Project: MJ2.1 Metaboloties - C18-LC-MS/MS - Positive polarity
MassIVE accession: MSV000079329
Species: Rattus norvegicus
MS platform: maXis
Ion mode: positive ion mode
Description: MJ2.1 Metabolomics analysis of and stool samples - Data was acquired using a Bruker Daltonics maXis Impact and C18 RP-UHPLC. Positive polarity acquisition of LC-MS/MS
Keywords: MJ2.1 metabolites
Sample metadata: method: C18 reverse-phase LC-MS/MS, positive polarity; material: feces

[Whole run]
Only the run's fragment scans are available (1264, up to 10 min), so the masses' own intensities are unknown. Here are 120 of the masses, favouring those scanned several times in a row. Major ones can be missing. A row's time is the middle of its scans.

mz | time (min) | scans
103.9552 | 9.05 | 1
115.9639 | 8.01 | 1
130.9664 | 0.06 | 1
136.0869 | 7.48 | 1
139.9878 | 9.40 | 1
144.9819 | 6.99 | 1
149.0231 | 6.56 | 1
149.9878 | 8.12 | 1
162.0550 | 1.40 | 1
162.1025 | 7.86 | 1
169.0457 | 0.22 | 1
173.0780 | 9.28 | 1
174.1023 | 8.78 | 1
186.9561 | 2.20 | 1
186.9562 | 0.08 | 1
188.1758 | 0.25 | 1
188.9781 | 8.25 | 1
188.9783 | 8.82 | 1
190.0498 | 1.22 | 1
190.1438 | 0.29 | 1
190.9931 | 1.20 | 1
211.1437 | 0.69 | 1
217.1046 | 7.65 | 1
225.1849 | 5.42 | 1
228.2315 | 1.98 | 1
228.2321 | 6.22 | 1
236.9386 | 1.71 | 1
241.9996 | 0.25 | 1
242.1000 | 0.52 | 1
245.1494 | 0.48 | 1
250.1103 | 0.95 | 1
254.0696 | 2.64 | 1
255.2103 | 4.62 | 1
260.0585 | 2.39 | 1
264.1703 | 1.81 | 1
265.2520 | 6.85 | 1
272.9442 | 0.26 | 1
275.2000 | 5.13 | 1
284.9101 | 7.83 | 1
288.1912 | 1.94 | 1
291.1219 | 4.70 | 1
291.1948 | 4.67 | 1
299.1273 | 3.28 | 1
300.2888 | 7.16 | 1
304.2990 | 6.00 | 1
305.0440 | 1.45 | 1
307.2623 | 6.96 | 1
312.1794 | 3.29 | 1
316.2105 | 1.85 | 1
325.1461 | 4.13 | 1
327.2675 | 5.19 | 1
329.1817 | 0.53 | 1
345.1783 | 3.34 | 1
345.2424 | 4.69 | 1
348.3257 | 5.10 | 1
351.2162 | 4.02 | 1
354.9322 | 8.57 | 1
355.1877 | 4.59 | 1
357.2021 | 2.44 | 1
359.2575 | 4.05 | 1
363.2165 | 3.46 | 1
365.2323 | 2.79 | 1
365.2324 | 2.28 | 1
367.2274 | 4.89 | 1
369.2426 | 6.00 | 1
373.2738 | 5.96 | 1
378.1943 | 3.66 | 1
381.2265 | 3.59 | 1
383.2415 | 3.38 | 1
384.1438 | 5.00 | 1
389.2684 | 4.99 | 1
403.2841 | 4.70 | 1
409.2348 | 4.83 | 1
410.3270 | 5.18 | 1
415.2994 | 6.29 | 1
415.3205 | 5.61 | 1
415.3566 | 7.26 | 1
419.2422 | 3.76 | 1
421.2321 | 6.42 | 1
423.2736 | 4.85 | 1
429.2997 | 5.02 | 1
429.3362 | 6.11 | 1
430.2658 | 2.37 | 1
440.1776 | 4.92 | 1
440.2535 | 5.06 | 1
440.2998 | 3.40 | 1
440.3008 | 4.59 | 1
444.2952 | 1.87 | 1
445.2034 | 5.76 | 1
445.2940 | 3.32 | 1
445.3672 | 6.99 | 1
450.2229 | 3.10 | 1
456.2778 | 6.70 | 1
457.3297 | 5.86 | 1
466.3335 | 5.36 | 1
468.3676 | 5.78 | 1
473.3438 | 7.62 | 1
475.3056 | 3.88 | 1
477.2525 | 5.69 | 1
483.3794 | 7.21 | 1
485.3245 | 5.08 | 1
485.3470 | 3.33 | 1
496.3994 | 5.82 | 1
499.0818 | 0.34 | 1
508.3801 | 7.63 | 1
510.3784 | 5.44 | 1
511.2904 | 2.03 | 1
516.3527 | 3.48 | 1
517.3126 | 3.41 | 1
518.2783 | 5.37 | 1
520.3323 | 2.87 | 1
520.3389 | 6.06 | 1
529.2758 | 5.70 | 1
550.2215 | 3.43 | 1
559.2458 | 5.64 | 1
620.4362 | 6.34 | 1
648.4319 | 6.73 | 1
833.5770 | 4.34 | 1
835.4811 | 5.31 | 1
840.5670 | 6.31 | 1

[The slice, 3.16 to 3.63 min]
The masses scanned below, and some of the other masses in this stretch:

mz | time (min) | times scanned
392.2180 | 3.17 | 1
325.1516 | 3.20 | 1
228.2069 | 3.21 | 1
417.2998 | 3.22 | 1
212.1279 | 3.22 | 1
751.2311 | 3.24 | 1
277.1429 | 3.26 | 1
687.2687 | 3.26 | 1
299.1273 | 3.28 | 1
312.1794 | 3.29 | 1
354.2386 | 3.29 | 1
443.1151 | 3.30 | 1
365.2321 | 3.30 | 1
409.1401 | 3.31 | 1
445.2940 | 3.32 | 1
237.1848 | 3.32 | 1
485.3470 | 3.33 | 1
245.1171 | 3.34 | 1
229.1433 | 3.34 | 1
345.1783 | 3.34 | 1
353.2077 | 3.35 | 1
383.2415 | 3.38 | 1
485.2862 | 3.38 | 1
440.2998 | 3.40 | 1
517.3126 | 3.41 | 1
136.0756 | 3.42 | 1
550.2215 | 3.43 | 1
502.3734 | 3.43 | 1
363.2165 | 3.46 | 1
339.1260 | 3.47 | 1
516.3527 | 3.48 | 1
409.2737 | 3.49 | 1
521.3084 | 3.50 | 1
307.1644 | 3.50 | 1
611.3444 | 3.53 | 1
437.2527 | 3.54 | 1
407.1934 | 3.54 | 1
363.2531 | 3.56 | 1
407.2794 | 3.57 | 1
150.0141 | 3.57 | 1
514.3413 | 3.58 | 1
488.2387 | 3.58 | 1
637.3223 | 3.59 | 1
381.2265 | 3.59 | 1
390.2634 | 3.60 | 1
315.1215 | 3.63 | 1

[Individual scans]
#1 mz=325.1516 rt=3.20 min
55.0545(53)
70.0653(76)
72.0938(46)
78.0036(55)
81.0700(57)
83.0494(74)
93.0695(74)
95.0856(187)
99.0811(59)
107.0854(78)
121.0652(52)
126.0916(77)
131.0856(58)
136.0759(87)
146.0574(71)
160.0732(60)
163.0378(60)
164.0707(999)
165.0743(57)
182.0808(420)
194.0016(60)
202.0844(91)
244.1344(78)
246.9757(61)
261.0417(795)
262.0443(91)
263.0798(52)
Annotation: The ion is C17H22N2NaO3+. Another ion of the same compound would help confirm this.
Assigned peaks:
55.0545 C4H7+
70.0653 C4H8N+
81.0700 C6H9+
83.0494 C5H7O+
93.0695 C7H9+
95.0856 C7H11+
99.0811 C6H11O+
107.0854 C8H11+
121.0652 C8H9O+
126.0916 C7H12NO+
131.0856 C10H11+
136.0759 C8H10NO+
146.0574 C7H9NNaO+
160.0732 C8H11NNaO+
164.0707 C9H10NO2+
182.0808 C9H12NO3+
202.0844 C10H13NNaO2+
244.1344 C15H18NO2+

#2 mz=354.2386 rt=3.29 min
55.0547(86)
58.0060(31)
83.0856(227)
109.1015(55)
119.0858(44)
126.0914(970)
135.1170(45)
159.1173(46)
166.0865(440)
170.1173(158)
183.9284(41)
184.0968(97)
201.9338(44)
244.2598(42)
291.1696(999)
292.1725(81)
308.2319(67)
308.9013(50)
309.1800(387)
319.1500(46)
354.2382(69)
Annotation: The ion is C18H32N3O4+.
Assigned peaks:
55.0547 C4H7+
83.0856 C6H11+
109.1015 C8H13+
119.0858 C9H11+
126.0914 C7H12NO+
135.1170 C10H15+
159.1173 C12H15+
166.0865 C9H12NO2+
170.1173 C9H16NO2+
184.0968 C9H14NO3+
291.1696 C16H23N2O3+
308.2319 C17H30N3O2+
309.1800 C16H25N2O4+
354.2382 C18H32N3O4+ precursor

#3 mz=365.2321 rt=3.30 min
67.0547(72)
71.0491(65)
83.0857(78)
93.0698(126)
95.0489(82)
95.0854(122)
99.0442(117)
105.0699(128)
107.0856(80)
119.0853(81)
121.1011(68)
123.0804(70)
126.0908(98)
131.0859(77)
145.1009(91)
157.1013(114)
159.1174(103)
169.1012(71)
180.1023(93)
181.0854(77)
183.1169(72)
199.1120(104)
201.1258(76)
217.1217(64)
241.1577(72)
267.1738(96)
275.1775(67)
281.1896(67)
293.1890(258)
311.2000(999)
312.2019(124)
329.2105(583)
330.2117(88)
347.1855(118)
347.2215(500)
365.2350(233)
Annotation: The ion is C21H33O5+.
Assigned peaks:
67.0547 C5H7+
71.0491 C4H7O+
83.0857 C6H11+
93.0698 C7H9+
95.0489 C6H7O+
95.0854 C7H11+
99.0442 C5H7O2+
105.0699 C8H9+
107.0856 C8H11+
119.0853 C9H11+
121.1011 C9H13+
123.0804 C8H11O+
131.0859 C10H11+
145.1009 C11H13+
157.1013 C12H13+
159.1174 C12H15+
169.1012 C13H13+
181.0854 C10H13O3+
183.1169 C14H15+
199.1120 C14H15O+
217.1217 C14H17O2+
267.1738 C19H23O+
281.1896 C20H25O+
293.1890 C21H25O+
311.2000 C21H27O2+
329.2105 C21H29O3+
347.2215 C21H31O4+
365.2350 C21H33O5+ precursor

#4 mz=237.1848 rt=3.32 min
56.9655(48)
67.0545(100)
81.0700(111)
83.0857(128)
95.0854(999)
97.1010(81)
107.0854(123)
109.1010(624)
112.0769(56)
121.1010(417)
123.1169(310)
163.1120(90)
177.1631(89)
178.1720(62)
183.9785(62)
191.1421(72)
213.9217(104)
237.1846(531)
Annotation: The ion is C15H25O2+.
Assigned peaks:
67.0545 C5H7+
81.0700 C6H9+
83.0857 C6H11+
95.0854 C7H11+
97.1010 C7H13+
107.0854 C8H11+
109.1010 C8H13+
121.1010 C9H13+
123.1169 C9H15+
163.1120 C11H15O+
177.1631 C13H21+
191.1421 C13H19O+
237.1846 C15H25O2+ precursor

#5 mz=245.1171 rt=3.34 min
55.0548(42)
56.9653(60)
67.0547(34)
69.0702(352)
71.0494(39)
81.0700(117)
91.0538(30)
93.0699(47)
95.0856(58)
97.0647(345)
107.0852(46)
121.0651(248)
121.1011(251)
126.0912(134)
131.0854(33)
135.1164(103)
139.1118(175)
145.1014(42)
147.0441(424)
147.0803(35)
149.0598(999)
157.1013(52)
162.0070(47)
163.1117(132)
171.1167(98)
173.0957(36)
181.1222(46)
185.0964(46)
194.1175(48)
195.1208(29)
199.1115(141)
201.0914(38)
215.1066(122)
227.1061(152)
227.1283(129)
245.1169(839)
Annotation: The ion is C15H17O3+.
Assigned peaks:
55.0548 C4H7+
69.0702 C5H9+
81.0700 C6H9+
93.0699 C7H9+
95.0856 C7H11+
97.0647 C6H9O+
107.0852 C8H11+
121.0651 C8H9O+
121.1011 C9H13+
145.1014 C11H13+
147.0441 C9H7O2+
149.0598 C9H9O2+
157.1013 C12H13+
163.1117 C11H15O+
171.1167 C13H15+
185.0964 C13H13O+
199.1115 C14H15O+
215.1066 C14H15O2+
227.1061 C15H15O2+
245.1169 C15H17O3+ precursor

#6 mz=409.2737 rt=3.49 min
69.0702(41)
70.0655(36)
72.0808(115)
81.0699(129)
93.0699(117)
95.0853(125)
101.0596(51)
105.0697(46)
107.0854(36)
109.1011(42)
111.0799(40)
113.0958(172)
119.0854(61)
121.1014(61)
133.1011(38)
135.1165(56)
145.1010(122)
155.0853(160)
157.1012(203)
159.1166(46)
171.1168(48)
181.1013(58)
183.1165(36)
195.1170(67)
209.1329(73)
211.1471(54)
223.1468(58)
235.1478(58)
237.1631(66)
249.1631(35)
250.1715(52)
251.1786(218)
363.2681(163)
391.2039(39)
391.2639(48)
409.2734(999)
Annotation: Neutral losses: H2O to 391.2639, CH2O2 to 363.2681. Small ions: 171.1168 C13H15+, 159.1166 C12H15+, 157.1012 C12H13+, 155.0853 C12H11+, 145.1010 C11H13+, 135.1165 C10H15+, 133.1011 C10H13+, 121.1014 C9H13+, 119.0854 C9H11+, 109.1011 C8H13+, 107.0854 C8H11+, 105.0697 C8H9+, 95.0853 C7H11+, 93.0699 C7H9+, 81.0699 C6H9+, 72.0808 C4H10N+, 70.0655 C4H8N+, 69.0702 C5H9+. Often a marker: 70.0655 (proline immonium); isomers are possible. Formula: undetermined. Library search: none.

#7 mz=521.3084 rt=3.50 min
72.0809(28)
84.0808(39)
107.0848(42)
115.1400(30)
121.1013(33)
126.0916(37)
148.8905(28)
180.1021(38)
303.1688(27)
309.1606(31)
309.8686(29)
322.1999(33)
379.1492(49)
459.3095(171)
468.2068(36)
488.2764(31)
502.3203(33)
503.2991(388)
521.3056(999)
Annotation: Neutral losses: H2O to 503.2991. Small ions: 126.0916 C7H12NO+, 121.1013 C9H13+, 107.0848 C8H11+, 84.0808 C5H10N+, 72.0809 C4H10N+. Formula: undetermined. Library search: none.

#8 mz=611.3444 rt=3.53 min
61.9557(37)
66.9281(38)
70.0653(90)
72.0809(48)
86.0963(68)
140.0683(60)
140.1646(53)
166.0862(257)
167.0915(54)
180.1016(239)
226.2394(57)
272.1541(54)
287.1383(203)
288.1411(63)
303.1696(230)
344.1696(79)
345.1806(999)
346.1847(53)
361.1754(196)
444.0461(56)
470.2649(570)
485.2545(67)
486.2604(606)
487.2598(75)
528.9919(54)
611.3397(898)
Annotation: Small ions: 86.0963 C5H12N+, 70.0653 C4H8N+. Formula: undetermined. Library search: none.

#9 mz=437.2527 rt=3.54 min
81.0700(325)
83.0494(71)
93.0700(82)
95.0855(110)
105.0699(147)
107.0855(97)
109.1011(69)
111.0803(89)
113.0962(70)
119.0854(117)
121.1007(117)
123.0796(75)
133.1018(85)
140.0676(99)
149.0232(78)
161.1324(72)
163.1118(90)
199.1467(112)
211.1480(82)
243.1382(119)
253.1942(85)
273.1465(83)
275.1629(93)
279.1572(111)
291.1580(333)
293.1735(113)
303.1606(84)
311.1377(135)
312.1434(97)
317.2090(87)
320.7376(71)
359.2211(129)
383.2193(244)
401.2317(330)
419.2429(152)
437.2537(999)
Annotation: Ion formula probably C24H37O7+.
Assigned peaks:
81.0700 C6H9+
83.0494 C5H7O+
93.0700 C7H9+
95.0855 C7H11+
105.0699 C8H9+
107.0855 C8H11+
109.1011 C8H13+
111.0803 C7H11O+
113.0962 C7H13O+
119.0854 C9H11+
121.1007 C9H13+
123.0796 C8H11O+
133.1018 C10H13+
149.0232 C8H5O3+
161.1324 C12H17+
163.1118 C11H15O+
211.1480 C16H19+
243.1382 C16H19O2+
253.1942 C19H25+
275.1629 C17H23O3+
291.1580 C17H23O4+
293.1735 C17H25O4+
303.1606 C18H23O4+
359.2211 C22H31O4+
401.2317 C24H33O5+
419.2429 C24H35O6+
437.2537 C24H37O7+ precursor

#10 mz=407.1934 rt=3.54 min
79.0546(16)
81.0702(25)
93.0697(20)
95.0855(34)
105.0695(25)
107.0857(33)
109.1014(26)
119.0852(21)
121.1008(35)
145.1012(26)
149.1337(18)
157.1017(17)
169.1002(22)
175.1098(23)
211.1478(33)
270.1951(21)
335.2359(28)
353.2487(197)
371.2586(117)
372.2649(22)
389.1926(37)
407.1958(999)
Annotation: Small ions: 157.1017 C12H13+, 145.1012 C11H13+, 121.1008 C9H13+, 119.0852 C9H11+, 109.1014 C8H13+, 107.0857 C8H11+, 105.0695 C8H9+, 95.0855 C7H11+, 93.0697 C7H9+, 81.0702 C6H9+, 79.0546 C6H7+. Formula: undetermined. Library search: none.

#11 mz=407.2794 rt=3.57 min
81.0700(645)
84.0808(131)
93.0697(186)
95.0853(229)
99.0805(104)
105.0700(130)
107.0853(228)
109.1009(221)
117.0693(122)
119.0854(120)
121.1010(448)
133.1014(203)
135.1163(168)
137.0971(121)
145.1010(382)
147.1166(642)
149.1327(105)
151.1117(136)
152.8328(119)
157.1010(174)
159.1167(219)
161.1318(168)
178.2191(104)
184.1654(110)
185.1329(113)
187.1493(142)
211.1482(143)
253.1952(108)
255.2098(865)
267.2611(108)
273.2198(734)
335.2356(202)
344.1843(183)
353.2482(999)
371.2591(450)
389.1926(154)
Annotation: Neutral losses: 2 H2O to 371.2591, 3 H2O to 353.2482. Small ions: 161.1318 C12H17+, 159.1167 C12H15+, 157.1010 C12H13+, 149.1327 C11H17+, 147.1166 C11H15+, 145.1010 C11H13+, 135.1163 C10H15+, 133.1014 C10H13+, 121.1010 C9H13+, 119.0854 C9H11+, 117.0693 C9H9+, 109.1009 C8H13+, 107.0853 C8H11+, 105.0700 C8H9+, 99.0805 C6H11O+, 95.0853 C7H11+, 93.0697 C7H9+, 84.0808 C5H10N+, 81.0700 C6H9+. Formula: undetermined. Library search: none.

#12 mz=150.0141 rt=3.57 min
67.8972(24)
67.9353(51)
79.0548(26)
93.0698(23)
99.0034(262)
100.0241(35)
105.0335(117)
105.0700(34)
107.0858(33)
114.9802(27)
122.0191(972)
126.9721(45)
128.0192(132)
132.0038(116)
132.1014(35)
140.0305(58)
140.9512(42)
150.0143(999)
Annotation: Reads as magnesium adduct ion (MgC4H7O3Na+).

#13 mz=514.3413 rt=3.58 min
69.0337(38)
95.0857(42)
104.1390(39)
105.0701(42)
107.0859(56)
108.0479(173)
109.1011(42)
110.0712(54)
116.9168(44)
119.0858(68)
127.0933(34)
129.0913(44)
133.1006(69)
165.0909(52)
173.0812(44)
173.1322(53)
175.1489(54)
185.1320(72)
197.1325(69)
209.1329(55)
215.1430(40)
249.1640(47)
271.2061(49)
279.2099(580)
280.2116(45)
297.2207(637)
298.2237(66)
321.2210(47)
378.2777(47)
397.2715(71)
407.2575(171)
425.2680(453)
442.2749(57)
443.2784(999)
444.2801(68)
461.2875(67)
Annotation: Small ions: 173.1322 C13H17+, 133.1006 C10H13+, 119.0858 C9H11+, 110.0712 C5H8N3+, 107.0859 C8H11+. Formula: undetermined. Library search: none.

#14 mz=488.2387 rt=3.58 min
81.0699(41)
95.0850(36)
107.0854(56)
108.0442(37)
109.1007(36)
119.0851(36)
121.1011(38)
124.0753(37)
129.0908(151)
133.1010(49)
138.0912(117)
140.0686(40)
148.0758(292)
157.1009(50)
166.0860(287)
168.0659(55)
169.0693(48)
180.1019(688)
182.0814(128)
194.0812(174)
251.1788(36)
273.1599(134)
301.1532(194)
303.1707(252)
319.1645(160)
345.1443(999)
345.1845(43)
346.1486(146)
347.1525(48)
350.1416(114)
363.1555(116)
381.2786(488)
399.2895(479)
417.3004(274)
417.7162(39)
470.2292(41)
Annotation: Ion formula probably C25H34N3O7+. This scan alone may not settle the call.
Assigned peaks:
81.0699 C6H9+
107.0854 C8H11+
129.0908 C7H13O2+
133.1010 C10H13+
138.0912 C8H12NO+
148.0758 C9H10NO+
157.1009 C12H13+
166.0860 C9H12NO2+
168.0659 C8H10NO3+
180.1019 C10H14NO2+
182.0814 C9H12NO3+
194.0812 C10H12NO3+
273.1599 C16H21N2O2+
301.1532 C17H21N2O3+
303.1707 C17H23N2O3+
319.1645 C17H23N2O4+
345.1443 C18H21N2O5+
345.1845 C24H25O2+
363.1555 C18H23N2O6+
470.2292 C25H32N3O6+

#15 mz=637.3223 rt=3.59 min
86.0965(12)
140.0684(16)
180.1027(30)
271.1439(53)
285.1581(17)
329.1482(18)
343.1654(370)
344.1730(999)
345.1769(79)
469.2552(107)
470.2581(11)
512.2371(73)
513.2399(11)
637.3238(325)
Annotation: The ion is C34H45N4O8+. Another ion of the same compound would help confirm this.
Assigned peaks:
271.1439 C16H19N2O2+
343.1654 C19H23N2O4+
344.1730 C19H24N2O4+•
469.2552 C23H37N2O8+
512.2371 C27H34N3O7+
637.3238 C34H45N4O8+ precursor

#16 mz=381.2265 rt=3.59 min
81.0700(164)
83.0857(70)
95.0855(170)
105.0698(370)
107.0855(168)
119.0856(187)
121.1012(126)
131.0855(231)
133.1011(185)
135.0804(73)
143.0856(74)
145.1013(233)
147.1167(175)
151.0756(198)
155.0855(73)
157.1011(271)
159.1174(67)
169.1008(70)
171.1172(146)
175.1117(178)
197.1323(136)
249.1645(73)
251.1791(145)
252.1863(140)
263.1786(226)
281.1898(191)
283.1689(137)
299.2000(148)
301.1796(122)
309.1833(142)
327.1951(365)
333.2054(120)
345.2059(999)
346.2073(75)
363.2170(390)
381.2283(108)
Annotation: Ion formula probably C21H33O6+. Class: Steroids and steroid derivatives.
Assigned peaks:
81.0700 C6H9+
83.0857 C6H11+
95.0855 C7H11+
105.0698 C8H9+
107.0855 C8H11+
119.0856 C9H11+
121.1012 C9H13+
131.0855 C10H11+
133.1011 C10H13+
135.0804 C9H11O+
143.0856 C11H11+
145.1013 C11H13+
147.1167 C11H15+
151.0756 C9H11O2+
155.0855 C12H11+
157.1011 C12H13+
159.1174 C12H15+
169.1008 C13H13+
171.1172 C13H15+
175.1117 C12H15O+
197.1323 C15H17+
249.1645 C19H21+
251.1791 C19H23+
252.1863 C19H24+•
263.1786 C20H23+
281.1898 C20H25O+
283.1689 C19H23O2+
299.2000 C20H27O2+
301.1796 C19H25O3+
309.1833 C21H25O2+
327.1951 C21H27O3+
333.2054 C20H29O4+
345.2059 C21H29O4+
363.2170 C21H31O5+
381.2283 C21H33O6+ precursor

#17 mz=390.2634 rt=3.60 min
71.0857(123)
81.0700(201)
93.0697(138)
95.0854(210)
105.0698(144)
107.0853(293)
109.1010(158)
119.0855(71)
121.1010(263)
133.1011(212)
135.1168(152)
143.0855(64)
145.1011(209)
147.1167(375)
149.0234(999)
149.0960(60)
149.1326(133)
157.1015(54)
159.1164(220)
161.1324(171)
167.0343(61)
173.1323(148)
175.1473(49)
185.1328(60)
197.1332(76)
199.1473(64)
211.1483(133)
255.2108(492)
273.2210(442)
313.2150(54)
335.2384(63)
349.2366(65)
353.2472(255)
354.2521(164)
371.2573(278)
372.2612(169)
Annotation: The ion is C23H36NO4+.
Assigned peaks:
71.0857 C5H11+
81.0700 C6H9+
93.0697 C7H9+
95.0854 C7H11+
105.0698 C8H9+
107.0853 C8H11+
109.1010 C8H13+
119.0855 C9H11+
121.1010 C9H13+
133.1011 C10H13+
135.1168 C10H15+
143.0855 C11H11+
145.1011 C11H13+
147.1167 C11H15+
149.0234 C8H5O3+
149.0960 C10H13O+
149.1326 C11H17+
157.1015 C12H13+
159.1164 C12H15+
161.1324 C12H17+
167.0343 C8H7O4+
173.1323 C13H17+
175.1473 C13H19+
185.1328 C14H17+
197.1332 C15H17+
199.1473 C15H19+
211.1483 C16H19+
255.2108 C19H27+
273.2210 C19H29O+
313.2150 C21H29O2+
349.2366 C21H33O4+

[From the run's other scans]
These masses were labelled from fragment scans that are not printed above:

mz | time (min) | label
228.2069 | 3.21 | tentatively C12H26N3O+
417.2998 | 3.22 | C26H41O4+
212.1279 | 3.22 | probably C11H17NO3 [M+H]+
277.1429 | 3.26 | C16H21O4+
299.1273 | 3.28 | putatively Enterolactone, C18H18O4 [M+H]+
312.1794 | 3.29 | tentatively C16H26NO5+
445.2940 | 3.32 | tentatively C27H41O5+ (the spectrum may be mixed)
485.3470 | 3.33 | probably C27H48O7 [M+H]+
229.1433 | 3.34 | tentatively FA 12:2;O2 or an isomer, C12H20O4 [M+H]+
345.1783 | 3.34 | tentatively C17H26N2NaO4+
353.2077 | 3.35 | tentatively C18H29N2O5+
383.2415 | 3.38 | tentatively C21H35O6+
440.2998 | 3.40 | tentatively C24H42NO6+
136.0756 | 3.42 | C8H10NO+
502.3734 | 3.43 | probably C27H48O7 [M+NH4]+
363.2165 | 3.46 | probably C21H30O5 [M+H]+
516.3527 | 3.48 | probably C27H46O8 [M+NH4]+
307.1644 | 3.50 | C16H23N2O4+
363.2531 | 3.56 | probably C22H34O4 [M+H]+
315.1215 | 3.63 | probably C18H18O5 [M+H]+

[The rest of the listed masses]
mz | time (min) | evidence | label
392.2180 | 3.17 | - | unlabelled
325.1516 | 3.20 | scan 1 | probably C17H22N2NaO3+
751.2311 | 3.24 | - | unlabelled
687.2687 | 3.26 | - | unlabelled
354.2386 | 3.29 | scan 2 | C18H32N3O4+
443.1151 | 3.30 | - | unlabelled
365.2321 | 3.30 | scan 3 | C21H33O5+
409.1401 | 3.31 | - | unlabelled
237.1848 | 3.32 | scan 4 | C15H25O2+
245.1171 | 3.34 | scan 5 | C15H17O3+
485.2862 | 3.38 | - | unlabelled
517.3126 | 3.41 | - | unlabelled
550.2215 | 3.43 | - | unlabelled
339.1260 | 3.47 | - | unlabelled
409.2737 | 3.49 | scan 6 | unlabelled
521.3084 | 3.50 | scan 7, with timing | probably [M+Na]+ of the molecule that gives 516.3527 (C27H46O8)
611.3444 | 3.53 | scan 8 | unlabelled
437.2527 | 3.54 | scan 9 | tentatively C24H37O7+
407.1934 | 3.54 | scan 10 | unlabelled
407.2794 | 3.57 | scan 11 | unlabelled
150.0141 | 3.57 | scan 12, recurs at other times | probably a magnesium adduct ion (perhaps background, or a peak's tail)
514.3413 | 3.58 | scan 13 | unlabelled
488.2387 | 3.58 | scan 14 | tentatively C25H34N3O7+
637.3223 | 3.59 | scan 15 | probably C34H45N4O8+
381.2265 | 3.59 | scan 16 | tentatively C21H33O6+
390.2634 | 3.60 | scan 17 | C23H36NO4+

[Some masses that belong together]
- At 3.48 min, 2 masses probably come from one molecule, C27H46O8: 516.3527 [M+NH4]+ and 521.3084 [M+Na]+.